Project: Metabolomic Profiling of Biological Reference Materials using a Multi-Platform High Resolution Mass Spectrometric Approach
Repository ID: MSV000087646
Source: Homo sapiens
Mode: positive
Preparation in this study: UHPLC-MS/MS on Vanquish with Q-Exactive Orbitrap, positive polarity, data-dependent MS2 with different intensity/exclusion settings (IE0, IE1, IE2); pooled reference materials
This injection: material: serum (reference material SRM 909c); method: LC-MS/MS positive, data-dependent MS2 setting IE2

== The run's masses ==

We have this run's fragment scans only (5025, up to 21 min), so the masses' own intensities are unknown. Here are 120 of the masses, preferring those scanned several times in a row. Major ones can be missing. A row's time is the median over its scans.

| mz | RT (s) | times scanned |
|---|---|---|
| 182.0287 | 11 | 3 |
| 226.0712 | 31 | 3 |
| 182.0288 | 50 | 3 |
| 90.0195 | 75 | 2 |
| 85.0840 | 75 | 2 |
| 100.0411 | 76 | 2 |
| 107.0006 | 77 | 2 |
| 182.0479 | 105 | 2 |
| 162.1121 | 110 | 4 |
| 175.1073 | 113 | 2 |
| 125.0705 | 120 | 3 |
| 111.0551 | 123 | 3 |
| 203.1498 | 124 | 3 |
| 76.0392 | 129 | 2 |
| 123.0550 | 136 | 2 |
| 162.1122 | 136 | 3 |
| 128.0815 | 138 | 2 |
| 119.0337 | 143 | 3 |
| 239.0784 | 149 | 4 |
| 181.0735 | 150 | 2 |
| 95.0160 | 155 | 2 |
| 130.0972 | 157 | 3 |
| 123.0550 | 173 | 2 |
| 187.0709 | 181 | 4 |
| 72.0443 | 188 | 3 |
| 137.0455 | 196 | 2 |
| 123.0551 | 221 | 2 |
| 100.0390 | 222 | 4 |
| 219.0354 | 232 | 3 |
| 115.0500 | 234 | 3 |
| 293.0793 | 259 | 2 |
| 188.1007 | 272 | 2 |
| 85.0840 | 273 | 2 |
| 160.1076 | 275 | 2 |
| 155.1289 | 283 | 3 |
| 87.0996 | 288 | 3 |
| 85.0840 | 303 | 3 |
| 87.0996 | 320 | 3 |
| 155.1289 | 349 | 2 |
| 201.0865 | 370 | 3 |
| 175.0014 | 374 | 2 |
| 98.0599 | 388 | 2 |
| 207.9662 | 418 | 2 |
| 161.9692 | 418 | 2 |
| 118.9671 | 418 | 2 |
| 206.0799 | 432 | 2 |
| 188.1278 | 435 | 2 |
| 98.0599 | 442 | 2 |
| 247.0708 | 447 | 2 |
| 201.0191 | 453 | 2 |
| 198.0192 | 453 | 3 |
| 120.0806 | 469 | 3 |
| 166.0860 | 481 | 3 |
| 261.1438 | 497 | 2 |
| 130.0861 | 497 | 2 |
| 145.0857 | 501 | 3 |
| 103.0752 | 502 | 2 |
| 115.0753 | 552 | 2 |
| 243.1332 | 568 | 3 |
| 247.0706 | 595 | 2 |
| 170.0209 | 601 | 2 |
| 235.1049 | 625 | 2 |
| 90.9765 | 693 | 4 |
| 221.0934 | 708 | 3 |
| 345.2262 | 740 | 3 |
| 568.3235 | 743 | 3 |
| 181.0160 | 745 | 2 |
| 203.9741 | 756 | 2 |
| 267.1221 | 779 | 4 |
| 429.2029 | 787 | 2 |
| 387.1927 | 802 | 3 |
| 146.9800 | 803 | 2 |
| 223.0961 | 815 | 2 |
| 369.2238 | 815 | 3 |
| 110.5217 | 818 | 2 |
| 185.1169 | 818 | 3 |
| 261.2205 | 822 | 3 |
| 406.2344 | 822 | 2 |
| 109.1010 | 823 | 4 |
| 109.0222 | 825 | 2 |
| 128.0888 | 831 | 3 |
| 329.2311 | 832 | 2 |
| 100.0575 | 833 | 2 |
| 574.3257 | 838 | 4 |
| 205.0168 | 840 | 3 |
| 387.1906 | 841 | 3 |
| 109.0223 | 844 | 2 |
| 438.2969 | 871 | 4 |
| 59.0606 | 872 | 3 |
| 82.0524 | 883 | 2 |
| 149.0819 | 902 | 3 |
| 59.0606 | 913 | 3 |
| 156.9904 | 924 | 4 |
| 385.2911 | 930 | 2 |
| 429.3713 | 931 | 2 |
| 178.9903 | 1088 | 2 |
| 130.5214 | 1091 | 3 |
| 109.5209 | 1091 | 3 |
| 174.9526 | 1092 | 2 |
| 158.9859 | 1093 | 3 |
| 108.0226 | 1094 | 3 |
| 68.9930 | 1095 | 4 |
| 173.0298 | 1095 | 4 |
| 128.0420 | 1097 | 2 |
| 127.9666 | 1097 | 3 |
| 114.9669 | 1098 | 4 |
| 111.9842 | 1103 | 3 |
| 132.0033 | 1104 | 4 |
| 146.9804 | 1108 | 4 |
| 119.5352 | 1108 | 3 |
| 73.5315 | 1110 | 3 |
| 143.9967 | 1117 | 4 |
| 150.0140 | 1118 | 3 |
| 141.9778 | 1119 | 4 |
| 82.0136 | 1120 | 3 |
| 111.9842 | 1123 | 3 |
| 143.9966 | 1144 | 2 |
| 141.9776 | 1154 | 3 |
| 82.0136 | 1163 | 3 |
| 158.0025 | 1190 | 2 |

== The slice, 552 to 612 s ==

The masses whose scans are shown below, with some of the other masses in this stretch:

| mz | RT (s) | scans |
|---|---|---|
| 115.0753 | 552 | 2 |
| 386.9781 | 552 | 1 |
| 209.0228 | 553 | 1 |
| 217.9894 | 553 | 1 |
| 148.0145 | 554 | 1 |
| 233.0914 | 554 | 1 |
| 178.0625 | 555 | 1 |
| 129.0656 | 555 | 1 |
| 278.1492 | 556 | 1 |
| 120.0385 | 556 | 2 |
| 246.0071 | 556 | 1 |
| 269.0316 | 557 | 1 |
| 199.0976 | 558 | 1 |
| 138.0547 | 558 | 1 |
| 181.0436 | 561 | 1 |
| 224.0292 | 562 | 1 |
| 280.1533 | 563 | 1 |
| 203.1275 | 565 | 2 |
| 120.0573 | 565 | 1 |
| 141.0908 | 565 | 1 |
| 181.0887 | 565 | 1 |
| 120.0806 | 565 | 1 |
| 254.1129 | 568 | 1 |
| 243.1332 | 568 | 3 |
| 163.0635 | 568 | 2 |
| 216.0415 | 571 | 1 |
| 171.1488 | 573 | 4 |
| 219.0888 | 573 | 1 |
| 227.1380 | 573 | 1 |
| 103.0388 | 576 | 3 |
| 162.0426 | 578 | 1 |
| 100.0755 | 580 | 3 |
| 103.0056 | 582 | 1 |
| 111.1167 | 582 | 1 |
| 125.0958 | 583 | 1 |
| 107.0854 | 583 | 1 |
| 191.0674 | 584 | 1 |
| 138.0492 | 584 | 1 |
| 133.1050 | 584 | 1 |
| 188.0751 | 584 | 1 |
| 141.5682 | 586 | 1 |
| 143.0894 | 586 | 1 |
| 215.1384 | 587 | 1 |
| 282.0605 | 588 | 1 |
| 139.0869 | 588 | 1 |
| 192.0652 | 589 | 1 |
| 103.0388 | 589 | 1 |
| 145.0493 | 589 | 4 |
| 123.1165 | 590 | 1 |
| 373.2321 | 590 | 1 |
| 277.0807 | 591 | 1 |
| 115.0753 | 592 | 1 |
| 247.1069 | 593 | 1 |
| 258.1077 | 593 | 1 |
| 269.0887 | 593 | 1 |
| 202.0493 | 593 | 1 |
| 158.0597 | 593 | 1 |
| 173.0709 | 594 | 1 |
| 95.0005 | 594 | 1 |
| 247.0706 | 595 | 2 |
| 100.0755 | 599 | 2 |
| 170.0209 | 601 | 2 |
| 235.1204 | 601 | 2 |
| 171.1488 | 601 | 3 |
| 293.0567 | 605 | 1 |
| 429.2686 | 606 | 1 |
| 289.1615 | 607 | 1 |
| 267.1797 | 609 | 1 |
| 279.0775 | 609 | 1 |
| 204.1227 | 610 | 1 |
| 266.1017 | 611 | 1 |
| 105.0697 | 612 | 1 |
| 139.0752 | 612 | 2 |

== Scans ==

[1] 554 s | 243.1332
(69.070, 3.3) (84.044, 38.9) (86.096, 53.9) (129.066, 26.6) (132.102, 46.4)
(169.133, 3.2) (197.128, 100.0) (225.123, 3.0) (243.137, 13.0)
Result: C11H19N2O4+; most likely C11H18N2O4 as [M+H]+. No structure assigned. (p = 0.84).
Peaks:
197.128 C10H17N2O2+ (CH2O2 lost)
132.102 C6H14NO2+
129.066 C5H9N2O2+
86.096 C5H12N+
84.044 C4H6NO+
Structure candidates for C11H18N2O4 [M+H]+, most likely first:
3-(5-butan-2-yl-3,6-dioxopiperazin-2-yl)propanoic acid, CCC(C)C1NC(=O)C(CCC(=O)O)NC1=O, p=0.06
PyroglutamylIsoleucine, CCC(C)C(NC(=O)C1CCC(=O)N1)C(=O)O, p=0.06
Pyroglutamylleucine, CC(C)CC(NC(=O)C1CCC(=O)N1)C(=O)O, p=0.05
not listed, p=0.83

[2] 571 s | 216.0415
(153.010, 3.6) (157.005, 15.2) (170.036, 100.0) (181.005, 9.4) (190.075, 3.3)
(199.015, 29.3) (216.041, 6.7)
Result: [M+H]+, C9H10ClNO3, NC(Cc1ccc(O)c(Cl)c1)C(=O)O, 3-Chlorotyrosine [level 2].
Peaks:
216.041 C9H11ClNO3+ (precursor)
199.015 C9H8ClO3+ (NH3 lost)
181.005 C9H6ClO2+ (H2O + NH3 lost)
170.036 C8H9ClNO+ (CH2O2 lost)
157.005 C7H6ClO2+ (C2H5NO lost)
153.010 C8H6ClO+ (CH5NO2 lost)

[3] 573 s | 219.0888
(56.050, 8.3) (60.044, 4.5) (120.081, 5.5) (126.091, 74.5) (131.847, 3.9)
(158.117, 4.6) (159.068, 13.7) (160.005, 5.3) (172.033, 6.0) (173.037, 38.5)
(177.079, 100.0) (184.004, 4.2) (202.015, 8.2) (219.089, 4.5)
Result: C9H16ClN2O2+; most likely C9H15ClN2O2 as [M+H]+. No structure assigned. (p = 0.95).
Peaks:
219.089 C9H16ClN2O2+ (precursor)
177.079 C7H14ClN2O+ (C2H2O lost)
159.068 C7H12ClN2+ (C2H4O2 lost)
158.117 C8H16NO2+ (CClN lost)
126.091 C7H12NO+ (C2H4ClNO lost)
120.081 C8H10N+
60.044 C2H6NO+
56.050 C3H6N+

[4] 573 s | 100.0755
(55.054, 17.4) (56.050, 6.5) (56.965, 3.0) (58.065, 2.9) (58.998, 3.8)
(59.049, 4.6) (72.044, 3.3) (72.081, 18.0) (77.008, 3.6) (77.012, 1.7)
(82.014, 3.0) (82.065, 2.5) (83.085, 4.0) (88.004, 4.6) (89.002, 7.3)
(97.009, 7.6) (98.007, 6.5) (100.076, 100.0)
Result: Ion formula C5H10NO+; adduct and structure open. (p = 1.00).
Peaks:
100.076 C5H10NO+ (precursor)
82.065 C5H8N+ (H2O lost)
72.081 C4H10N+ (CO lost)
72.044 C3H6NO+ (C2H4 lost)
59.049 C3H7O+ (C2H3N lost)
58.065 C3H8N+ (C2H2O lost)
56.050 C3H6N+ (C2H4O lost)
55.054 C4H7+ (CH3NO lost)
Structure candidates for C5H9NO [M+H]+, most likely first:
butan-2-one cyanohydrin, CCC(C)(O)C#N, p=0.18
not listed, p=0.82

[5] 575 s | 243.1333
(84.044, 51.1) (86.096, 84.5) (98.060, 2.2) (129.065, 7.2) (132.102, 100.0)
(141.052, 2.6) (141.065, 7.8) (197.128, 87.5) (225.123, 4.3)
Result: C11H19N2O4+; most likely C11H18N2O4 as [M+H]+. No structure assigned. (p = 0.82).
Peaks:
225.123 C11H17N2O3+ (H2O lost)
197.128 C10H17N2O2+ (CH2O2 lost)
141.065 C6H9N2O2+
132.102 C6H14NO2+
129.065 C5H9N2O2+
86.096 C5H12N+
84.044 C4H6NO+
Structure candidates for C11H18N2O4 [M+H]+, most likely first:
3-(5-butan-2-yl-3,6-dioxopiperazin-2-yl)propanoic acid, CCC(C)C1NC(=O)C(CCC(=O)O)NC1=O, p=0.05
PyroglutamylIsoleucine, CCC(C)C(NC(=O)C1CCC(=O)N1)C(=O)O, p=0.05
Pyroglutamylleucine, CC(C)CC(NC(=O)C1CCC(=O)N1)C(=O)O, p=0.05
not listed, p=0.85

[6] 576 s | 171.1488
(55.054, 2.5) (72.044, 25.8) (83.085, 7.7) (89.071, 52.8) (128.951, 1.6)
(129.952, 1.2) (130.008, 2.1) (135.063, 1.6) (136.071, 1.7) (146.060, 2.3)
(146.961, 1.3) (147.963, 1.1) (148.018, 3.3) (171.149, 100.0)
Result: C9H19N2O+; most likely C9H18N2O as [M+H]+. No structure assigned. (p = 0.92).
Peaks:
171.149 C9H19N2O+ (precursor)
89.071 C3H9N2O+ (C6H10 lost)
83.085 C6H11+ (C3H8N2O lost)
72.044 C3H6NO+ (C6H13N lost)
55.054 C4H7+
Structure candidates for C9H18N2O [M+H]+, most likely first:
3-Cyclohexyl-1,1-dimethylurea, CN(C)C(=O)NC1CCCCC1, p=0.37
not listed, p=0.63

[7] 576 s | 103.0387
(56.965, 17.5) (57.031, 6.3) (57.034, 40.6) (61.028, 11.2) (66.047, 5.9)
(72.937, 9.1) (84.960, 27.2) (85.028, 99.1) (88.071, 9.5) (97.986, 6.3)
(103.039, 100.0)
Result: C4H7O3+; most likely C4H6O3 as [M+H]+. No structure assigned. (p = 0.99).
Peaks:
103.039 C4H7O3+ (precursor)
85.028 C4H5O2+ (H2O lost)
61.028 C2H5O2+ (C2H2O lost)
57.034 C3H5O+ (CH2O2 lost)
Structure candidates for C4H6O3 [M+H]+, most likely first:
Acetoacetic acid, CC(=O)CC(=O)O, p=0.11
Succinic acid semialdehyde, O=CCCC(=O)O, p=0.09
not listed, p=0.80

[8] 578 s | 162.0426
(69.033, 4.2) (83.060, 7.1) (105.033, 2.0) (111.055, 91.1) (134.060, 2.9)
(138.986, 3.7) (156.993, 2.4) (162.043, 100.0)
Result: Small ions: 111.055 C5H7N2O+, 83.060 C4H7N2+. Tentative formulas, best first: C5H9ClN3O+ 0.16.

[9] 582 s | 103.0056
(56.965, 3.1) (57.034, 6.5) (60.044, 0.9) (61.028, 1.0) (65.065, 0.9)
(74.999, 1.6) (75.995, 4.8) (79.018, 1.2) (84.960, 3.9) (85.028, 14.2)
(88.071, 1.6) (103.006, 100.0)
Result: Losses from the precursor: HCN to 75.995, C2H6O to 56.965.

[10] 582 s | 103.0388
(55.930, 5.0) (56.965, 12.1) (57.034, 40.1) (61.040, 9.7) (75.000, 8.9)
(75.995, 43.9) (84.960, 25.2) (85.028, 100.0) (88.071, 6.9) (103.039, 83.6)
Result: C4H7O3+; most likely C4H6O3 as [M+H]+. No structure assigned. (p = 0.93).
Peaks:
103.039 C4H7O3+ (precursor)
85.028 C4H5O2+ (H2O lost)
57.034 C3H5O+ (CH2O2 lost)
Structure candidates for C4H6O3 [M+H]+, most likely first:
Acetoacetic acid, CC(=O)CC(=O)O, p=0.08
O=C1CC(O)CO1, p=0.06
3,4-dihydroxybut-3-en-2-one, CC(=O)C(O)=CO, p=0.05
not listed, p=0.81

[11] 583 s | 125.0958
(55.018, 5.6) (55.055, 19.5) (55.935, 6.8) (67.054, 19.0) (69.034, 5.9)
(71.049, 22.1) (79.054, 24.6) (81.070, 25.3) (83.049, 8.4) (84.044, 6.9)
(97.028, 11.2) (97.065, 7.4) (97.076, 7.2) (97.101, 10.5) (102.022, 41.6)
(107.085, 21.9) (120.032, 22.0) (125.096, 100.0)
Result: Ion formula C8H13O+; adduct and structure open. (p = 1.00).
Peaks:
125.096 C8H13O+ (precursor)
107.085 C8H11+ (H2O lost)
97.101 C7H13+ (CO lost)
97.065 C6H9O+ (C2H4 lost)
83.049 C5H7O+ (C3H6 lost)
81.070 C6H9+ (C2H4O lost)
79.054 C6H7+ (C2H6O lost)
71.049 C4H7O+ (C4H6 lost)
69.034 C4H5O+ (C4H8 lost)
67.054 C5H7+ (C3H6O lost)
55.055 C4H7+ (C4H6O lost)
55.018 C3H3O+ (C5H10 lost)

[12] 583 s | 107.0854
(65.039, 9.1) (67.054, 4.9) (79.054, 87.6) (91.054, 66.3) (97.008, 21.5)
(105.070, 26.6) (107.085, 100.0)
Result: Ion formula C8H11+; adduct and structure open. (p = 1.00).
Peaks:
107.085 C8H11+ (precursor)
91.054 C7H7+ (CH4 lost)
79.054 C6H7+ (C2H4 lost)
67.054 C5H7+ (C3H4 lost)
65.039 C5H5+ (C3H6 lost)

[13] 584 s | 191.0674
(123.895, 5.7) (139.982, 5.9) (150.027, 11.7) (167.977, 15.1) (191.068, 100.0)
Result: Tentative composition C9H12NaO3+. Another ion of the same compound would help confirm this.

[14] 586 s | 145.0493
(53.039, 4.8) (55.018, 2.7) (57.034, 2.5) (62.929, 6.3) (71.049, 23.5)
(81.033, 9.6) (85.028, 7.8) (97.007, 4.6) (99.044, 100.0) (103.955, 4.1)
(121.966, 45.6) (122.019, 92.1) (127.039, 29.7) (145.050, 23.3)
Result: Ion formula C6H9O4+; adduct and structure open. (p = 1.00).
Peaks:
145.050 C6H9O4+ (precursor)
127.039 C6H7O3+ (H2O lost)
99.044 C5H7O2+ (CH2O2 lost)
85.028 C4H5O2+ (C2H4O2 lost)
81.033 C5H5O+ (CH2O2 + H2O lost)
71.049 C4H7O+ (C2H2O3 lost)
53.039 C4H5+ (C2H4O4 lost)

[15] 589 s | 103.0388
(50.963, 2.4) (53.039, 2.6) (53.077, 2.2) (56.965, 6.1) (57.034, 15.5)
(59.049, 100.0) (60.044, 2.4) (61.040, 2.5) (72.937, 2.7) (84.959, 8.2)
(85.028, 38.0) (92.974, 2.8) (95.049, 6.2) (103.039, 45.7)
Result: C4H7O3+; most likely C4H6O3 as [M+H]+. No structure assigned. (p = 1.00).
Peaks:
103.039 C4H7O3+ (precursor)
85.028 C4H5O2+ (H2O lost)
59.049 C3H7O+ (CO2 lost)
57.034 C3H5O+ (CH2O2 lost)
Structure candidates for C4H6O3 [M+H]+, most likely first:
Acetoacetic acid, CC(=O)CC(=O)O, p=0.15
4-hydroxy-4-methyloxetan-2-one, CC1(O)CC(=O)O1, p=0.06
Propylene carbonate, CC1COC(=O)O1, p=0.04
not listed, p=0.75

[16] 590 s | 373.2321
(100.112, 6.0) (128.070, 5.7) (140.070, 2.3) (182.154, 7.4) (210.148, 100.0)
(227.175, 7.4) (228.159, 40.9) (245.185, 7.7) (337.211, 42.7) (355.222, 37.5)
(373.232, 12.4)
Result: Tentatively O=C(O)CCCCC(=O)NCCCCCCNC(=O)CCCCC(=O)O (C18H32N2O6, [M+H]+). (p = 0.68).
Peaks:
373.232 C18H33N2O6+ (precursor)
355.222 C18H31N2O5+ (H2O lost)
337.211 C18H29N2O4+ (2 H2O lost)
245.185 C12H25N2O3+
228.159 C12H22NO3+
227.175 C12H23N2O2+
210.148 C12H20NO2+
182.154 C11H20NO+
128.070 C6H10NO2+
100.112 C6H14N+
Structure candidates for C18H32N2O6 [M+H]+, most likely first:
O=C(O)CCCCC(=O)NCCCCCCNC(=O)CCCCC(=O)O, p=0.68
CC1(C)OC(=O)N(CCCCCCN2C(=O)OC(C)(C)C2(C)O)C1(C)O, p=0.04
not listed, p=0.28

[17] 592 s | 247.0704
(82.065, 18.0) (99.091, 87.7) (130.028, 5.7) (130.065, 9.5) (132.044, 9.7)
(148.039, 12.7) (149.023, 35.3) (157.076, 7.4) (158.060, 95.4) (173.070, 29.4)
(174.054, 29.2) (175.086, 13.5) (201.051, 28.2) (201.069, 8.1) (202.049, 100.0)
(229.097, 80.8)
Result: Tentative composition C12H11N2O4+. (p = 0.87).
Peaks:
202.049 C11H8NO3+ (CH3NO lost)
175.086 C10H11N2O+ (C2O3 lost)
174.054 C10H8NO2+ (C2H3NO2 lost)
173.070 C10H9N2O+ (C2H2O3 lost)
158.060 C10H8NO+ (C2H3NO3 lost)
157.076 C10H9N2+ (C2H2O4 lost)
149.023 C8H5O3+ (C4H6N2O lost)
148.039 C8H6NO2+ (C4H5NO2 lost)
132.044 C8H6NO+
130.065 C9H8N+

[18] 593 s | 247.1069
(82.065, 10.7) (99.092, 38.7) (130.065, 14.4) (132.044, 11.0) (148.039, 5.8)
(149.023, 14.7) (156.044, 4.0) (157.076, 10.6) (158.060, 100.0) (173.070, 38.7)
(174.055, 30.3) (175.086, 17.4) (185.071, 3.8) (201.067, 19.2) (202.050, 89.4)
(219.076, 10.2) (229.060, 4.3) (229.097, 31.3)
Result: C13H15N2O3+; most likely C13H14N2O3 as [M+H]+. No structure assigned. (p = 0.72).
Peaks:
229.097 C13H13N2O2+ (H2O lost)
219.076 C11H11N2O3+ (C2H4 lost)
202.050 C11H8NO3+ (C2H7N lost)
175.086 C10H11N2O+ (C3H4O2 lost)
174.055 C10H8NO2+ (C3H7NO lost)
173.070 C10H9N2O+ (C3H6O2 lost)
158.060 C10H8NO+ (C3H7NO2 lost)
157.076 C10H9N2+ (C3H6O3 lost)
149.023 C8H5O3+ (C5H10N2 lost)
148.039 C8H6NO2+ (C5H9NO lost)
132.044 C8H6NO+
130.065 C9H8N+
99.092 C5H11N2+
82.065 C5H8N+

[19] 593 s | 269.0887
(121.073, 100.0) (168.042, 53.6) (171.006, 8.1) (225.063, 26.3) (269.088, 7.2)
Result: Appears at about the same time as scan 18, and together they fit one molecule, C13H14N2O3, as [M+H]+ there and [M+Na]+ here. That would make the ion C13H14N2NaO3+.
Peaks:
269.088 C13H14N2NaO3+ (precursor)
225.063 C11H10N2NaO2+ (C2H4O lost)
168.042 C9H7NNaO+
121.073 C5H10N2Na+

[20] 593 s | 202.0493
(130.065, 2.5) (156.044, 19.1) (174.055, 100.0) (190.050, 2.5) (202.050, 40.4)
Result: Ion formula C11H8NO3+; adduct and structure open. (p = 1.00).
Peaks:
202.050 C11H8NO3+ (precursor)
174.055 C10H8NO2+ (CO lost)
156.044 C10H6NO+ (CH2O2 lost)

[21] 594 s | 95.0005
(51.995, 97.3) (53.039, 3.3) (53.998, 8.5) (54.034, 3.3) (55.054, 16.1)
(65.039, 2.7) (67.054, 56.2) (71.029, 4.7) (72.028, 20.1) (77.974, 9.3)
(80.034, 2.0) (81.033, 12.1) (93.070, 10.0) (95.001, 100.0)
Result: Tentatively chlorourea, NC(=O)NCl or a related isomer (CH3ClN2O, [M+H]+).

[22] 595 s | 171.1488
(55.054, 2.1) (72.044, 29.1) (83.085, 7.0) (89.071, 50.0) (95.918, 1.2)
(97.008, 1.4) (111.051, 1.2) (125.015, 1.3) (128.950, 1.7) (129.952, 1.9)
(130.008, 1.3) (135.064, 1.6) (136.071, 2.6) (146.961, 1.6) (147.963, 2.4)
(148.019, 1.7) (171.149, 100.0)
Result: C9H19N2O+; most likely C9H18N2O as [M+H]+. No structure assigned. (p = 0.93).
Peaks:
171.149 C9H19N2O+ (precursor)
89.071 C3H9N2O+ (C6H10 lost)
83.085 C6H11+ (C3H8N2O lost)
72.044 C3H6NO+ (C6H13N lost)
55.054 C4H7+
Structure candidates for C9H18N2O [M+H]+, most likely first:
3-Cyclohexyl-1,1-dimethylurea, CN(C)C(=O)NC1CCCCC1, p=0.38
not listed, p=0.62

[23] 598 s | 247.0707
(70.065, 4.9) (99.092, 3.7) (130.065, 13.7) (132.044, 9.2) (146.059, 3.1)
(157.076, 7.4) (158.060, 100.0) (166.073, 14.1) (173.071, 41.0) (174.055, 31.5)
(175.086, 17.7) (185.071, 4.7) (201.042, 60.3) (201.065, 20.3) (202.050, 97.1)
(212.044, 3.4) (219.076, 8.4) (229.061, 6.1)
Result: C12H11N2O4+; most likely C12H10N2O4 as [M+H]+. No structure assigned. (p = 0.83).
Peaks:
229.061 C12H9N2O3+ (H2O lost)
219.076 C11H11N2O3+ (CO lost)
202.050 C11H8NO3+ (CH3NO lost)
201.065 C11H9N2O2+ (CH2O2 lost)
201.042 C11H7NO3+•
185.071 C11H9N2O+ (CH2O3 lost)
175.086 C10H11N2O+ (C2O3 lost)
174.055 C10H8NO2+ (C2H3NO2 lost)
173.071 C10H9N2O+ (C2H2O3 lost)
158.060 C10H8NO+ (C2H3NO3 lost)
157.076 C10H9N2+ (C2H2O4 lost)
132.044 C8H6NO+
130.065 C9H8N+
Structure candidates for C12H10N2O4 [M+H]+, most likely first:
O=C1NC2(C(=O)O)CCC(=O)N2c2ccccc21, p=0.15
not listed, p=0.85

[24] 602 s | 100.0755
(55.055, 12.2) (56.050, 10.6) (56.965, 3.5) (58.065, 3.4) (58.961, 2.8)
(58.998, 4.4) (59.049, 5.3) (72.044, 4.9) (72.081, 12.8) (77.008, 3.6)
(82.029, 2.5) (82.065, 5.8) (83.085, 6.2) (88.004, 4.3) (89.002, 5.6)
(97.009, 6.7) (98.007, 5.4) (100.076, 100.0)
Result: Ion formula C5H10NO+; adduct and structure open. (p = 1.00).
Peaks:
100.076 C5H10NO+ (precursor)
82.065 C5H8N+ (H2O lost)
72.081 C4H10N+ (CO lost)
72.044 C3H6NO+ (C2H4 lost)
59.049 C3H7O+ (C2H3N lost)
58.065 C3H8N+ (C2H2O lost)
56.050 C3H6N+ (C2H4O lost)
55.055 C4H7+ (CH3NO lost)

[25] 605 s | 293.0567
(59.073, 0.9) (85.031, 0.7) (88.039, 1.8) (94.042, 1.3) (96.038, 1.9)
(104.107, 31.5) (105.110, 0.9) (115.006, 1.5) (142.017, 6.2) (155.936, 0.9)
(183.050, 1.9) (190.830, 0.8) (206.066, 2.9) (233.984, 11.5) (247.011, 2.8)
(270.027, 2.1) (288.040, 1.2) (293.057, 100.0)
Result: Losses from the precursor: C3H9N to 233.984. Small ions: 88.039 C3H6NO2+.

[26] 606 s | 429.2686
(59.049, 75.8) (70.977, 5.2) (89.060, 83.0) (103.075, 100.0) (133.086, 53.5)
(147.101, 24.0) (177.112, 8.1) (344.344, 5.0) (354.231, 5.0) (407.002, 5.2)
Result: [M+H]+ of C19H40O10, probably nonaethylene glycol monomethyl ether, COCCOCCOCCOCCOCCOCCOCCOCCOCCO. (p = 0.71).
Peaks:
177.112 C8H17O4+
147.101 C7H15O3+ (piece *CCOCCOCCOC)
133.086 C6H13O3+
103.075 C5H11O2+ (piece *CCOCCOC)
89.060 C4H9O2+
59.049 C3H7O+
Structure candidates for C19H40O10 [M+H]+, most likely first:
nonaethylene glycol monomethyl ether, COCCOCCOCCOCCOCCOCCOCCOCCOCCO, p=0.71
not listed, p=0.29

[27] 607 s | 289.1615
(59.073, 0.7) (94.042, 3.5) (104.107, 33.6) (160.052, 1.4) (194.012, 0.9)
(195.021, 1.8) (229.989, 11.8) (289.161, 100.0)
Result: Ion formula C12H26NaO6+; adduct and structure open. Another ion of the same compound would help confirm this.

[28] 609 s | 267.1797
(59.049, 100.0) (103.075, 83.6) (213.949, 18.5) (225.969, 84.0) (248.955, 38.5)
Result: Tentatively 2,5,8,11,14,17-Hexaoxaoctadecane, COCCOCCOCCOCCOCCOC (C12H26O6, [M+H]+). (p = 0.59).
Peaks:
103.075 C5H11O2+
59.049 C3H7O+
Structure candidates for C12H26O6 [M+H]+, most likely first:
2,5,8,11,14,17-Hexaoxaoctadecane, COCCOCCOCCOCCOCCOC, p=0.59
not listed, p=0.41

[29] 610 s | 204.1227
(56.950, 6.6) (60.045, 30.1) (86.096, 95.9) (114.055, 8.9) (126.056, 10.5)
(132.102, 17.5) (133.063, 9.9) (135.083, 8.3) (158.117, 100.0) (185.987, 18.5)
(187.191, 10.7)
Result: Ion formula C9H18NO4+; adduct and structure open. (p = 1.00).
Peaks:
158.117 C8H16NO2+ (CH2O2 lost)
132.102 C6H14NO2+ (C3H4O2 lost)
114.055 C5H8NO2+ (C4H10O2 lost)
86.096 C5H12N+
60.045 C2H6NO+

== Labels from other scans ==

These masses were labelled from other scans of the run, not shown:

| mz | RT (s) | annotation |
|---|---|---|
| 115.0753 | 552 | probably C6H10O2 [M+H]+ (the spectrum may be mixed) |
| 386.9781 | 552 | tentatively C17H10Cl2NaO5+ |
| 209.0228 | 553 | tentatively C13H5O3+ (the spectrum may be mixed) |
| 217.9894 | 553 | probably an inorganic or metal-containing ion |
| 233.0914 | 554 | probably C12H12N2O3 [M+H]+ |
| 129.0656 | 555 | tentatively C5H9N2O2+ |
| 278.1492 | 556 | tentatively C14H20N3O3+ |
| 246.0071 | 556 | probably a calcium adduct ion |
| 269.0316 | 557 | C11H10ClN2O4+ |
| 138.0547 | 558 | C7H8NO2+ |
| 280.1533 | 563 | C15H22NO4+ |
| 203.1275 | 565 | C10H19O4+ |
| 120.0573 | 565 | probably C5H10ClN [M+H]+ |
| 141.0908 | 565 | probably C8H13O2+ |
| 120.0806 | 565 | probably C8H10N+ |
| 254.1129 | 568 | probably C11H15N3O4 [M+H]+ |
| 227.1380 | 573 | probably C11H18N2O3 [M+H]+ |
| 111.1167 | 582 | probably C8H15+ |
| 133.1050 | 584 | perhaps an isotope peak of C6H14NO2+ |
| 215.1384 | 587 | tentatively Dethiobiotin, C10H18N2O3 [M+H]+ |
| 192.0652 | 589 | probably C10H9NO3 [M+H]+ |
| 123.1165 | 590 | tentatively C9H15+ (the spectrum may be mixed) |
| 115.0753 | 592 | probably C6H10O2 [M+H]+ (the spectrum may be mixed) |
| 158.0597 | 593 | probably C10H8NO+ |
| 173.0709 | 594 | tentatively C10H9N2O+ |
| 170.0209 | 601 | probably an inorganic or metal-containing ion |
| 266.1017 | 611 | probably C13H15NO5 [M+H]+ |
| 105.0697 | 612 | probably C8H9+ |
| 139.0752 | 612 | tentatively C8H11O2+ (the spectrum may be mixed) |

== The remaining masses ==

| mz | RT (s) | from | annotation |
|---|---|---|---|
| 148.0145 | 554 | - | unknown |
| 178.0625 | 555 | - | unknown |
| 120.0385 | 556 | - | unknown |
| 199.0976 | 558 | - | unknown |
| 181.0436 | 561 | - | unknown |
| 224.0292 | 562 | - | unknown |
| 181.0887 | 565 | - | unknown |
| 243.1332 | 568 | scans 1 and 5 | probably C11H18N2O4 [M+H]+ |
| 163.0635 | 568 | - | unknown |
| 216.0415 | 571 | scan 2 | putatively 3-Chlorotyrosine, C9H10ClNO3 [M+H]+ |
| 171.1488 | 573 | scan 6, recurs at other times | probably C9H18N2O [M+H]+ (perhaps background, or a peak's tail) |
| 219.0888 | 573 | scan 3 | probably C9H15ClN2O2 [M+H]+ |
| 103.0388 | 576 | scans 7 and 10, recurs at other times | probably C4H6O3 [M+H]+ (perhaps background, or a peak's tail) |
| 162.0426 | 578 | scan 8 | unknown |
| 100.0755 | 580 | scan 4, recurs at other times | C5H10NO+ (perhaps background, or a peak's tail) |
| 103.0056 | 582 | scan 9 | unknown |
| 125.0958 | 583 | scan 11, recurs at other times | C8H13O+ (perhaps background, or a peak's tail) |
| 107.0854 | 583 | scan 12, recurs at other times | C8H11+ (perhaps background, or a peak's tail) |
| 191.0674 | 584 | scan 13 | tentatively C9H12NaO3+ |
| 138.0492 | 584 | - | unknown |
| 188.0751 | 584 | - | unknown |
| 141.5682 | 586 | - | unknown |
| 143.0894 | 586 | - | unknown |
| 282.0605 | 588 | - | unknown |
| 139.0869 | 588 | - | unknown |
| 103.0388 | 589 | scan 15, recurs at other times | probably C4H6O3 [M+H]+ (perhaps background, or a peak's tail) |
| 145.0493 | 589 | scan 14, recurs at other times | C6H9O4+ (perhaps background, or a peak's tail) |
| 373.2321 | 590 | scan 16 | tentatively O=C(O)CCCCC(=O)NCCCCCCNC(=O)CCCCC(=O)O, C18H32N2O6 [M+H]+, usually a lab contaminant |
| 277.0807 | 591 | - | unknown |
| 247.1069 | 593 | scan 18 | probably C13H14N2O3 [M+H]+ |
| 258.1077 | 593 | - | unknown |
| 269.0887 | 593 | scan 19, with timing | probably [M+Na]+ of the molecule that gives 247.1069 (C13H14N2O3) |
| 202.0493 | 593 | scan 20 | C11H8NO3+ |
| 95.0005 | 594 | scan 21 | tentatively chlorourea or an isomer, CH3ClN2O [M+H]+ |
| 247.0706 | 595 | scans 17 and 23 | probably C12H10N2O4 [M+H]+ |
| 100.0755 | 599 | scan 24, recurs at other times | C5H10NO+ (perhaps background, or a peak's tail) |
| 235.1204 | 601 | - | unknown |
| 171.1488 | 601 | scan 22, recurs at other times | probably C9H18N2O [M+H]+ (perhaps background, or a peak's tail) |
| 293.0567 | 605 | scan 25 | unknown |
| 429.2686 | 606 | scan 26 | likely nonaethylene glycol monomethyl ether, C19H40O10 [M+H]+, usually a lab contaminant |
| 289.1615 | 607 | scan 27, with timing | probably [M+Na]+ of the molecule that gives 267.1797 (tentatively 2,5,8,11,14,17-Hexaoxaoctadecane), usually a lab contaminant |
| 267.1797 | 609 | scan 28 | tentatively 2,5,8,11,14,17-Hexaoxaoctadecane, C12H26O6 [M+H]+, usually a lab contaminant |
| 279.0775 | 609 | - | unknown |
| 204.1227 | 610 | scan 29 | C9H18NO4+ |

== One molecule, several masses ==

- At 593 s, 2 masses probably come from one molecule, C13H14N2O3: 247.1069 [M+H]+ and 269.0887 [M+Na]+.
- At 609 s, 2 masses probably come from one molecule, tentatively 2,5,8,11,14,17-Hexaoxaoctadecane (C12H26O6), usually a lab contaminant: 267.1797 [M+H]+ and 289.1615 [M+Na]+.